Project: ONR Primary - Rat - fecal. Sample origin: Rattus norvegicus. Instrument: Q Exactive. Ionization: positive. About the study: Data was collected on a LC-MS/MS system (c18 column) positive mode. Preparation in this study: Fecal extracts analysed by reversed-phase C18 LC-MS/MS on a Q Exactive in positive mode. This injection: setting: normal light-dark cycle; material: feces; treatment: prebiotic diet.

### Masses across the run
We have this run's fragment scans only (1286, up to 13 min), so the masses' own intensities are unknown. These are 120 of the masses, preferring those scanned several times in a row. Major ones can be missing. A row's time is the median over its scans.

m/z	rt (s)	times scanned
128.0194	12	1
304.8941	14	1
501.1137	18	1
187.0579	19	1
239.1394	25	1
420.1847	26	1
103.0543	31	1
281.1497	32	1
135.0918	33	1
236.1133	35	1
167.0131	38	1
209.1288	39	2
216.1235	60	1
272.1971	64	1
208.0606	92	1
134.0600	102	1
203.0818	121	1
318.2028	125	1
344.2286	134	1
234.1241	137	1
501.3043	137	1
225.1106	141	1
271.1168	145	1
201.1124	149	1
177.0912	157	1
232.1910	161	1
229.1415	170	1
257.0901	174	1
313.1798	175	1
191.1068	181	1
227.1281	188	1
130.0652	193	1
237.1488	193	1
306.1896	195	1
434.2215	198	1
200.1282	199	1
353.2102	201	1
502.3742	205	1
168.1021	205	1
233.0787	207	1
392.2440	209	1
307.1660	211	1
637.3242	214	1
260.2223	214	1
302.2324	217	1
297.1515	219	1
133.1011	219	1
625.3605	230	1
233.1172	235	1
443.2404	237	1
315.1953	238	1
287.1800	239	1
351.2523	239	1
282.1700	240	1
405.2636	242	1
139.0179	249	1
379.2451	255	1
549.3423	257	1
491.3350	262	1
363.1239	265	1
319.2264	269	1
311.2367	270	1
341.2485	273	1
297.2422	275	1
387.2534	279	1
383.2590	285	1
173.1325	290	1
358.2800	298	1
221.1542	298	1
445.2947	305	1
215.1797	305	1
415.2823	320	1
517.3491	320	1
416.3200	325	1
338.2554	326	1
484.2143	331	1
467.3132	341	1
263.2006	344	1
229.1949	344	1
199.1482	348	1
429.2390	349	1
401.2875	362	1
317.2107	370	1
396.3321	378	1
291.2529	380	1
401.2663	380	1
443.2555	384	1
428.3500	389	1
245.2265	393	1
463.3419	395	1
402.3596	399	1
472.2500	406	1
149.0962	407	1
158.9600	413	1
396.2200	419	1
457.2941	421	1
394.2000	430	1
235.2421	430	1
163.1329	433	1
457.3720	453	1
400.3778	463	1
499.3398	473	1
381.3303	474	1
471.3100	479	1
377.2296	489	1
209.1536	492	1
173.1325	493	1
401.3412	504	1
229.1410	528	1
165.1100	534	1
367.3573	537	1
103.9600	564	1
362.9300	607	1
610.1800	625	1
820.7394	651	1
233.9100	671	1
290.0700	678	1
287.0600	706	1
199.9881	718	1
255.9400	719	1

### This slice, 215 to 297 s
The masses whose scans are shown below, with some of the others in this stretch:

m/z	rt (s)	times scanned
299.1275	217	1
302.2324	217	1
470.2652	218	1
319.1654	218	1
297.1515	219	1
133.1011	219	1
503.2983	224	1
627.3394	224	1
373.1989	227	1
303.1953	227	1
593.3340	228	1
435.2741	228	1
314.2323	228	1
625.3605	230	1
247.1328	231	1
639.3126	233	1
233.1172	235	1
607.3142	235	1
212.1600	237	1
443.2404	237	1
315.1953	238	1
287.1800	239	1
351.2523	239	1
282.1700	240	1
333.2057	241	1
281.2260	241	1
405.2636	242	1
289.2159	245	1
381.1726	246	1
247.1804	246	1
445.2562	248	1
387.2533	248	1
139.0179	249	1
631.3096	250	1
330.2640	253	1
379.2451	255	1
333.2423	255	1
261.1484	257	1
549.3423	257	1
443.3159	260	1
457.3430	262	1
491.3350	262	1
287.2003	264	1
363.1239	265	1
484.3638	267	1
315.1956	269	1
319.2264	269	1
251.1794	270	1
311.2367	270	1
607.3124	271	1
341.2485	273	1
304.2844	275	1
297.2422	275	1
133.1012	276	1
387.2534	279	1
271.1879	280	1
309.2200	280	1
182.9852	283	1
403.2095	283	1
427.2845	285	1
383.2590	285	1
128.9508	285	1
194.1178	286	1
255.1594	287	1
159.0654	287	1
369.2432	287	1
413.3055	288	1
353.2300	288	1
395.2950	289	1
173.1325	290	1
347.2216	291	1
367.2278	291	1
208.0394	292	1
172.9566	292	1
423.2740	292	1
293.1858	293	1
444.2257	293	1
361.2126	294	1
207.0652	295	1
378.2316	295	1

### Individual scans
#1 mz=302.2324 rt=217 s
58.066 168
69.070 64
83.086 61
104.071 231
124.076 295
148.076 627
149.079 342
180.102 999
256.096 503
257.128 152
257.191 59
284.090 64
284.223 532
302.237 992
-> Losses from the precursor: H2O to 284.223. Tentative formulas, best first: C16H32NO4+, score 0.85. If right, neutral C16H31NO4, [M+H]+. If C16H32NO4+: fragment formulas: 284.223 C16H30NO3+, 148.076 C9H10NO+, 124.076 C7H10NO+, 104.071 C4H10NO2+, 83.086 C6H11+, 69.070 C5H9+, 58.066 C3H8N+. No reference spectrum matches.

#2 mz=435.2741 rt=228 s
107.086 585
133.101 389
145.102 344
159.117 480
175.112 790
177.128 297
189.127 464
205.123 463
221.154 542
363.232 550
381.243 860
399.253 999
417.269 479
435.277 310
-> The ion is C25H39O6+.
Peak formulas, by exact mass:
- 435.277 precursor
- 399.253 C25H35O4+ loss of 2 H2O
- 381.243 C25H33O3+ loss of 3 H2O
- 363.232 C25H31O2+
- 221.154 C14H21O2+
- 205.123 C13H17O2+
- 189.127 C13H17O+
- 177.128 C12H17O+
- 175.112 C12H15O+
- 159.117 C12H15+
- 145.102 C11H13+
- 133.101 C10H13+
- 107.086 C8H11+

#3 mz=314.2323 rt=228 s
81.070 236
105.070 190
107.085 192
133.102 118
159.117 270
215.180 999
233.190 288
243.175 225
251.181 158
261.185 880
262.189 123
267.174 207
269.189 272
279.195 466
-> The ion is C17H32NO4+.
Peak formulas, by exact mass:
- 279.195 C17H27O3+ loss of H2O + NH3
- 261.185 C17H25O2+ loss of 2 H2O + NH3
- 243.175 C17H23O+
- 233.190 C16H25O+
- 215.180 C16H23+
- 159.117 C12H15+
- 133.102 C10H13+
- 107.085 C8H11+
- 105.070 C8H9+
- 81.070 C6H9+

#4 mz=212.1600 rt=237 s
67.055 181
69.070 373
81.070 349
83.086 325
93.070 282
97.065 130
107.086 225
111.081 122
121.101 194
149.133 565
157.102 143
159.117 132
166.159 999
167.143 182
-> Formula: undetermined. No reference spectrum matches.

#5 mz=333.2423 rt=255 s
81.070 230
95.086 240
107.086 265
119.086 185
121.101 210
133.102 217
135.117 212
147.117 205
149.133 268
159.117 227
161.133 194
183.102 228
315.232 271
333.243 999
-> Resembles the [M+H-H2O]+ spectrum of ChenoDeoxyCholic acid (CC(CCC(=O)O)C1CCC2C3C(O)CC4CC(O)CCC4(C)C3CCC12C, m/z 375.2894); the precursor differs by -C3H6. Ion formula C21H33O3+. The link is tentative.
Peak formulas, by exact mass:
- 333.243 precursor
- 315.232 C21H31O2+ loss of H2O
- 161.133 C12H17+
- 159.117 C12H15+
- 149.133 C11H17+
- 147.117 C11H15+
- 135.117 C10H15+
- 133.102 C10H13+
- 121.101 C9H13+
- 119.086 C9H11+
- 107.086 C8H11+
- 95.086 C7H11+
- 81.070 C6H9+

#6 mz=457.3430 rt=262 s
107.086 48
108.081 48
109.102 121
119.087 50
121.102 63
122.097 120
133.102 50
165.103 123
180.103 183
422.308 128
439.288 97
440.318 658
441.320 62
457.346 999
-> The ion is C28H45N2O3+.
Peak formulas, by exact mass:
- 457.346 precursor
- 440.318 C28H42NO3+ loss of NH3
- 422.308 C28H40NO2+ loss of H2O + NH3
- 180.103 C10H14NO2+
- 165.103 C9H13N2O+
- 133.102 C10H13+
- 122.097 C8H12N+
- 121.102 C9H13+
- 119.087 C9H11+
- 109.102 C8H13+
- 108.081 C7H10N+
- 107.086 C8H11+

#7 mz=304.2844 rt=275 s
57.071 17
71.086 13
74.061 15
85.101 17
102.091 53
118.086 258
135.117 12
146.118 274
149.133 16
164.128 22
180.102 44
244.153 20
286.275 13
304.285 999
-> C17H38NO3+; most likely C17H37NO3 as [M+H]+. No structure assigned.
Ranked candidates for C17H37NO3 [M+H]+:
- 2-[3-decoxypropyl(2-hydroxyethyl)amino]ethanol, CCCCCCCCCCOCCCN(CCO)CCO 0.35
- 2-[2-hydroxyethyl-[3-(8-methylnonoxy)propyl]amino]ethanol, CC(C)CCCCCCCOCCCN(CCO)CCO 0.09
- something else 0.56
Peak formulas, by exact mass:
- 304.285 precursor
- 286.275 C17H36NO2+ loss of H2O
- 164.128 C7H18NO3+
- 149.133 C11H17+
- 146.118 C7H16NO2+
- 135.117 C10H15+
- 118.086 C5H12NO2+
- 102.091 C5H12NO+
- 85.101 C6H13+
- 74.061 C3H8NO+
- 71.086 C5H11+
- 57.071 C4H9+

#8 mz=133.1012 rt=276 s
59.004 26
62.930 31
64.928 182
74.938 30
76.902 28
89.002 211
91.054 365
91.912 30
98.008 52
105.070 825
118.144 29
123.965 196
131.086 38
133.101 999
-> C10H13+; most likely C10H14O as [M+H-H2O]+. No structure assigned. This scan alone may not settle the call.
Ranked candidates for C10H14O [M+H-H2O]+:
- p-Cymen-8-ol, Cc1ccc(C(C)(C)O)cc1 0.09
- Cuminyl alcohol, CC(C)c1ccc(CO)cc1 0.03
- something else 0.88
Peak formulas, by exact mass:
- 133.101 precursor
- 105.070 C8H9+ loss of C2H4
- 91.054 C7H7+ loss of C3H6

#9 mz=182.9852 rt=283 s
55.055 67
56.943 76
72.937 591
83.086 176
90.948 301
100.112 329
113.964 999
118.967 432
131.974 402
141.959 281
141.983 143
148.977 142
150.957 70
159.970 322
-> Likely inorganic or metal-containing ion.

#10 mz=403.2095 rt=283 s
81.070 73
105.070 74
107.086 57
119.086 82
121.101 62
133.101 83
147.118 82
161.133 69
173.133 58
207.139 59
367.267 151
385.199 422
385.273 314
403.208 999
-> C21H32NaO6+; most likely C21H32O6 as [M+Na]+. No structure assigned.
Peak formulas, by exact mass:
- 403.208 precursor
- 385.199 C21H30NaO5+ loss of H2O
- 207.139 C13H19O2+
- 173.133 C13H17+
- 161.133 C12H17+
- 147.118 C11H15+
- 133.101 C10H13+
- 121.101 C9H13+
- 119.086 C9H11+
- 107.086 C8H11+
- 105.070 C8H9+
- 81.070 C6H9+

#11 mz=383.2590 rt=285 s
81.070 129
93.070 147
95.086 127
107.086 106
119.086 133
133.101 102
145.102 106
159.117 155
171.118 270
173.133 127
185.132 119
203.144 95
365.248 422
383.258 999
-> The ion is C25H35O3+.
Peak formulas, by exact mass:
- 383.258 precursor
- 365.248 C25H33O2+ loss of H2O
- 203.144 C14H19O+
- 185.132 C14H17+
- 173.133 C13H17+
- 171.118 C13H15+
- 159.117 C12H15+
- 145.102 C11H13+
- 133.101 C10H13+
- 119.086 C9H11+
- 107.086 C8H11+
- 95.086 C7H11+
- 93.070 C7H9+
- 81.070 C6H9+

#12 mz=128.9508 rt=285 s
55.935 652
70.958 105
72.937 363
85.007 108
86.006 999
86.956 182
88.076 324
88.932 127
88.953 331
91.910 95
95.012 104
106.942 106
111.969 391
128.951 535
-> Probably not a sample metabolite as such: iron adduct ion, FeC2H3NO2+. This scan alone may not settle the call.

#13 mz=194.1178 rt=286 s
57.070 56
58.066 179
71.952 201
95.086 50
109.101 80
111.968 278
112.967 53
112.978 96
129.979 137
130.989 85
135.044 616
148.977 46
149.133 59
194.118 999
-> C11H16NO2+; most likely C11H16NO2 as [M]+. No structure assigned.
Ranked candidates for C11H16NO2 [M]+:
- (4-carboxyphenyl)methyl-trimethylazanium, C[N+](C)(C)Cc1ccc(C(=O)O)cc1 0.48
- (3-carboxyphenyl)methyl-trimethylazanium, C[N+](C)(C)Cc1cccc(C(=O)O)c1 0.03
- something else 0.49
Peak formulas, by exact mass:
- 194.118 precursor
- 135.044 C8H7O2+ loss of C3H9N
- 109.101 C8H13+ loss of C3H3NO2
- 95.086 C7H11+ loss of C4H5NO2
- 58.066 C3H8N+
- 57.070 C4H9+

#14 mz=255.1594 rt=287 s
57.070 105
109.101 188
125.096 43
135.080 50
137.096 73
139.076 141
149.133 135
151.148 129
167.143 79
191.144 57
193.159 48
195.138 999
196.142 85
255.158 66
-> The ion is C14H23O4+.
Peak formulas, by exact mass:
- 255.158 precursor
- 195.138 C12H19O2+ loss of C2H4O2
- 193.159 C13H21O+ loss of CH2O3
- 191.144 C13H19O+ loss of CH2O2 + H2O
- 167.143 C11H19O+ loss of C3H4O3
- 151.148 C11H19+
- 149.133 C11H17+
- 139.076 C8H11O2+
- 137.096 C9H13O+
- 135.080 C9H11O+
- 125.096 C8H13O+
- 109.101 C8H13+
- 57.070 C4H9+

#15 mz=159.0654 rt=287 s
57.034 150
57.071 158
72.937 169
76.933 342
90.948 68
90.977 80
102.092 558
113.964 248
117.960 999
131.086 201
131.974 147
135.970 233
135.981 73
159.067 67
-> Ion formula probably C7H11O4+. This spectrum alone may not be enough to confirm it.

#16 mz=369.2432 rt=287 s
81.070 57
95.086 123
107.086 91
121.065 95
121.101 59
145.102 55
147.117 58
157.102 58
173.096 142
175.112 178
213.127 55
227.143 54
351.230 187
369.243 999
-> The ion is C24H33O3+. Class: Steroids and steroid derivatives.
Peak formulas, by exact mass:
- 369.243 precursor
- 227.143 C16H19O+
- 175.112 C12H15O+
- 173.096 C12H13O+
- 157.102 C12H13+
- 147.117 C11H15+
- 145.102 C11H13+
- 121.101 C9H13+
- 121.065 C8H9O+
- 107.086 C8H11+
- 95.086 C7H11+
- 81.070 C6H9+

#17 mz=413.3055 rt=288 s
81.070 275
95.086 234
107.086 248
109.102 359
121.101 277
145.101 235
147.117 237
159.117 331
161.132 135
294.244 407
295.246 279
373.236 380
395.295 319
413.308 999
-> Ion formula probably C27H41O3+.
Ranked candidates for C27H40O3 [M+H]+:
- Calcipotriol, C=C1C(=CC=C2CCCC3(C)C2CCC3C(C)C=CC(O)C2CC2)CC(O)CC1O 0.25
- something else 0.75
Peak formulas, by exact mass:
- 413.308 precursor
- 395.295 C27H39O2+ loss of H2O
- 161.132 C12H17+
- 159.117 C12H15+
- 147.117 C11H15+
- 145.101 C11H13+
- 121.101 C9H13+
- 109.102 C8H13+
- 107.086 C8H11+
- 95.086 C7H11+
- 81.070 C6H9+

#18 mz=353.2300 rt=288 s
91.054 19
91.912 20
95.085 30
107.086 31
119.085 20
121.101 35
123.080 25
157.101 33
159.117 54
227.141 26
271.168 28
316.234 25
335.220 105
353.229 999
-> Losses from the precursor: H2O to 335.220. Low-mass fragments fit 159.117 C12H15+, 157.101 C12H13+, 121.101 C9H13+, 119.085 C9H11+, 107.086 C8H11+, 95.085 C7H11+, 91.054 C7H7+. Commonly read as 91.054 (benzyl or tropylium), though other structures fit. Tentative formulas, best first: C18H34NaO5+, score 0.14. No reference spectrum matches.

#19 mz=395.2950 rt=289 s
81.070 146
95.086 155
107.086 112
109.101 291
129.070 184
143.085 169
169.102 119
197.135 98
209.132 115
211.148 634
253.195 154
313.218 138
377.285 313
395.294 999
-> Ion formula probably C27H39O2+.
Peak formulas, by exact mass:
- 395.294 precursor
- 377.285 C27H37O+ loss of H2O
- 253.195 C19H25+
- 211.148 C16H19+
- 169.102 C13H13+
- 143.085 C11H11+
- 129.070 C10H9+
- 109.101 C8H13+
- 107.086 C8H11+
- 95.086 C7H11+
- 81.070 C6H9+

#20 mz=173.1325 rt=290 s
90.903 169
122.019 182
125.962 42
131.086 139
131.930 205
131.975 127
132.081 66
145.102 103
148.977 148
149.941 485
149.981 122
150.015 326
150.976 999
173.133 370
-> Ion formula probably C13H17+. Some main peaks are unassigned, so the spectrum may be mixed.

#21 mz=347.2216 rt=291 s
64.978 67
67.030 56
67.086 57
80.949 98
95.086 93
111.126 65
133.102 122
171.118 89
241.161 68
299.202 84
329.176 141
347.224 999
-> Ion formula probably C21H31O4+.

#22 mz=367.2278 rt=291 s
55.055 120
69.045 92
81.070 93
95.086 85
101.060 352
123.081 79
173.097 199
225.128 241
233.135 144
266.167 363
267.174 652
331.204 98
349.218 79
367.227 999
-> Ion formula probably C24H31O3+.
Peak formulas, by exact mass:
- 367.227 precursor
- 349.218 C24H29O2+ loss of H2O
- 267.174 C19H23O+
- 266.167 C19H22O+•
- 225.128 C16H17O+
- 173.097 C12H13O+
- 123.081 C8H11O+
- 101.060 C5H9O2+
- 95.086 C7H11+
- 81.070 C6H9+
- 55.055 C4H7+

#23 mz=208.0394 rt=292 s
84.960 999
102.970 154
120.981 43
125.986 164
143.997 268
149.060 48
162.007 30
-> Probably not a sample metabolite as such: calcium adduct ion, CaC7H10N3O2+.

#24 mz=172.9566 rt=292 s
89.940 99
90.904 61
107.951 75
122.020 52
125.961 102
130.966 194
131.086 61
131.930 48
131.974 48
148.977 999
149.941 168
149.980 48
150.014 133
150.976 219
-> Likely inorganic or metal-containing ion.

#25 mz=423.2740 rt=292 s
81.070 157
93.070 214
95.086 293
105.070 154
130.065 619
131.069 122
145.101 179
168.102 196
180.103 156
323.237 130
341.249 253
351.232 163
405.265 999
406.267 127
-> C24H39O6+; most likely C24H38O6 as [M+H]+. No structure assigned. This scan alone may not settle the call.
Peak formulas, by exact mass:
- 405.265 C24H37O5+ loss of H2O
- 351.232 C24H31O2+
- 341.249 C23H33O2+
- 323.237 C23H31O+
- 145.101 C11H13+
- 105.070 C8H9+
- 95.086 C7H11+
- 93.070 C7H9+
- 81.070 C6H9+

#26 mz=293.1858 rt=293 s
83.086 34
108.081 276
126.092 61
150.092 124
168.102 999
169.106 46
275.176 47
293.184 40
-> The ion is C16H25N2O3+.
Peak formulas, by exact mass:
- 293.184 precursor
- 275.176 C16H23N2O2+ loss of H2O
- 168.102 C9H14NO2+
- 150.092 C9H12NO+
- 126.092 C7H12NO+
- 108.081 C7H10N+

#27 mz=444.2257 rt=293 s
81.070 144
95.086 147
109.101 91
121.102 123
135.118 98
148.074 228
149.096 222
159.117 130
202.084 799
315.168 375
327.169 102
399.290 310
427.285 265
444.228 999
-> Ion formula probably C25H31N3NaO3+. This scan alone may not settle the call.
Peak formulas, by exact mass:
- 444.228 precursor
- 327.169 C17H24N2NaO3+
- 315.168 C16H24N2NaO3+
- 202.084 C10H13NNaO2+
- 159.117 C12H15+
- 149.096 C10H13O+
- 148.074 C7H11NNaO+
- 135.118 C10H15+
- 121.102 C9H13+
- 109.101 C8H13+
- 95.086 C7H11+
- 81.070 C6H9+

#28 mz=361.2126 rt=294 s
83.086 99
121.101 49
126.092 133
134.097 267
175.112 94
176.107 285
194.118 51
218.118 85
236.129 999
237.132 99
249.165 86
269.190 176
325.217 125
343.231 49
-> Tentative formulas, best first: C20H29N2O4+, score 0.54. If right, neutral C20H28N2O4, [M+H]+. If C20H29N2O4+: assigned ions: 269.190 C19H25O+, 249.165 C19H21+, 236.129 C13H18NO3+, 218.118 C13H16NO2+, 194.118 C11H16NO2+, 176.107 C11H14NO+, 175.112 C12H15O+, 134.097 C9H12N+, 126.092 C7H12NO+, 121.101 C9H13+, 83.086 C6H11+. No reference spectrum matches.

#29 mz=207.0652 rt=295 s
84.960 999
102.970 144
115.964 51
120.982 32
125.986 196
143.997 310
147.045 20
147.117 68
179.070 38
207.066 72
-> The ion is C11H11O4+. This scan alone may not settle the call. Some main peaks are unassigned, so the spectrum may be mixed.

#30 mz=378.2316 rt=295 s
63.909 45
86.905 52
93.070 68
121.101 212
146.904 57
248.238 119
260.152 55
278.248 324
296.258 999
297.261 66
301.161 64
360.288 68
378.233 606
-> Low-mass fragments fit 121.101 C9H13+, 93.070 C7H9+. Tentative formulas, best first: C18H36NO5S+, score 0.27. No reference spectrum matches.

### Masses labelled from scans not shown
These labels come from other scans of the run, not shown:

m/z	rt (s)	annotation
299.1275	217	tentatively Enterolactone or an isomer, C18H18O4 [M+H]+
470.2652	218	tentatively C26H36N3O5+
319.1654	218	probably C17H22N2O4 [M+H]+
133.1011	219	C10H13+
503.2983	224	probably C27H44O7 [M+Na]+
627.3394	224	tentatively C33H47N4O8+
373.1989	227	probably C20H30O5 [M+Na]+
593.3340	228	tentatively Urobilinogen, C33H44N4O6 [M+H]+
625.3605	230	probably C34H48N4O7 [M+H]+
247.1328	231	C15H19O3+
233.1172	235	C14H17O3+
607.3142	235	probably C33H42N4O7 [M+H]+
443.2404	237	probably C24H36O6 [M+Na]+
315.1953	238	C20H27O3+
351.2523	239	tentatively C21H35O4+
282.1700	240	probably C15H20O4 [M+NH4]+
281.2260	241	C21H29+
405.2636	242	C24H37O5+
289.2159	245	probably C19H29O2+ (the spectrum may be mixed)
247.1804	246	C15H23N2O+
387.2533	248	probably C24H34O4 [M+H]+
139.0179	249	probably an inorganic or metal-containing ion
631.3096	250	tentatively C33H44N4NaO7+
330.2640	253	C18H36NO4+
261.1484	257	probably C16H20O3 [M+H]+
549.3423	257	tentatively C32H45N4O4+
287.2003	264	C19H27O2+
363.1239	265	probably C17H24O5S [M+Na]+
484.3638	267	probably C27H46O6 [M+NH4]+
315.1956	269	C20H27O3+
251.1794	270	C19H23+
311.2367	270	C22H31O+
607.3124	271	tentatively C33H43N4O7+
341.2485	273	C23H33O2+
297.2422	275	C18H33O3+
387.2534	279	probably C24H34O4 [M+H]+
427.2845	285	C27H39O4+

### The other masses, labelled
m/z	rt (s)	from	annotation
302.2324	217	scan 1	unassigned
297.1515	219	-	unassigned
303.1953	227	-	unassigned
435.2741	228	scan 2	C25H39O6+
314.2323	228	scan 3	C17H32NO4+
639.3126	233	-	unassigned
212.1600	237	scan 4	unassigned
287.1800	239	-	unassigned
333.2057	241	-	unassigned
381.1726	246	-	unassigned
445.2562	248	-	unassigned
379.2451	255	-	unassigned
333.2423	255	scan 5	C21H33O3+
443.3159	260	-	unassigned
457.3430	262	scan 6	C28H45N2O3+
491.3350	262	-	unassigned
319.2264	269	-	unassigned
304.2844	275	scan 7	probably C17H37NO3 [M+H]+
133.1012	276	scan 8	probably C10H14O [M+H-H2O]+
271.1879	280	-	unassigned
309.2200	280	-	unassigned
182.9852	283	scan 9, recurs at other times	probably an inorganic or metal-containing ion (perhaps background, or a peak's tail)
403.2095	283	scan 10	probably C21H32O6 [M+Na]+
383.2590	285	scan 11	C25H35O3+
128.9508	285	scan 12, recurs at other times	probably an iron adduct ion (perhaps background, or a peak's tail)
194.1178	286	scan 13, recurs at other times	probably C11H16NO2 [M]+ (perhaps background, or a peak's tail)
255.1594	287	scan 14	C14H23O4+
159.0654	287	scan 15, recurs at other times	tentatively C7H11O4+ (perhaps background, or a peak's tail)
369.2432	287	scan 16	C24H33O3+
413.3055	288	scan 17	tentatively C27H41O3+
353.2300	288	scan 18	unassigned
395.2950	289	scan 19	tentatively C27H39O2+
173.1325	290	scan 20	tentatively C13H17+ (the spectrum may be mixed)
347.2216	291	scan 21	tentatively C21H31O4+
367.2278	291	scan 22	tentatively C24H31O3+
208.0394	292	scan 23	probably a calcium adduct ion
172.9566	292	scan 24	probably an inorganic or metal-containing ion
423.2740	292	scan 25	probably C24H38O6 [M+H]+
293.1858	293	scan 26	C16H25N2O3+
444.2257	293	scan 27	tentatively C25H31N3NaO3+
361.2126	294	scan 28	unassigned
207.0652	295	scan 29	probably C11H11O4+ (the spectrum may be mixed)
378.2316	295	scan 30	unassigned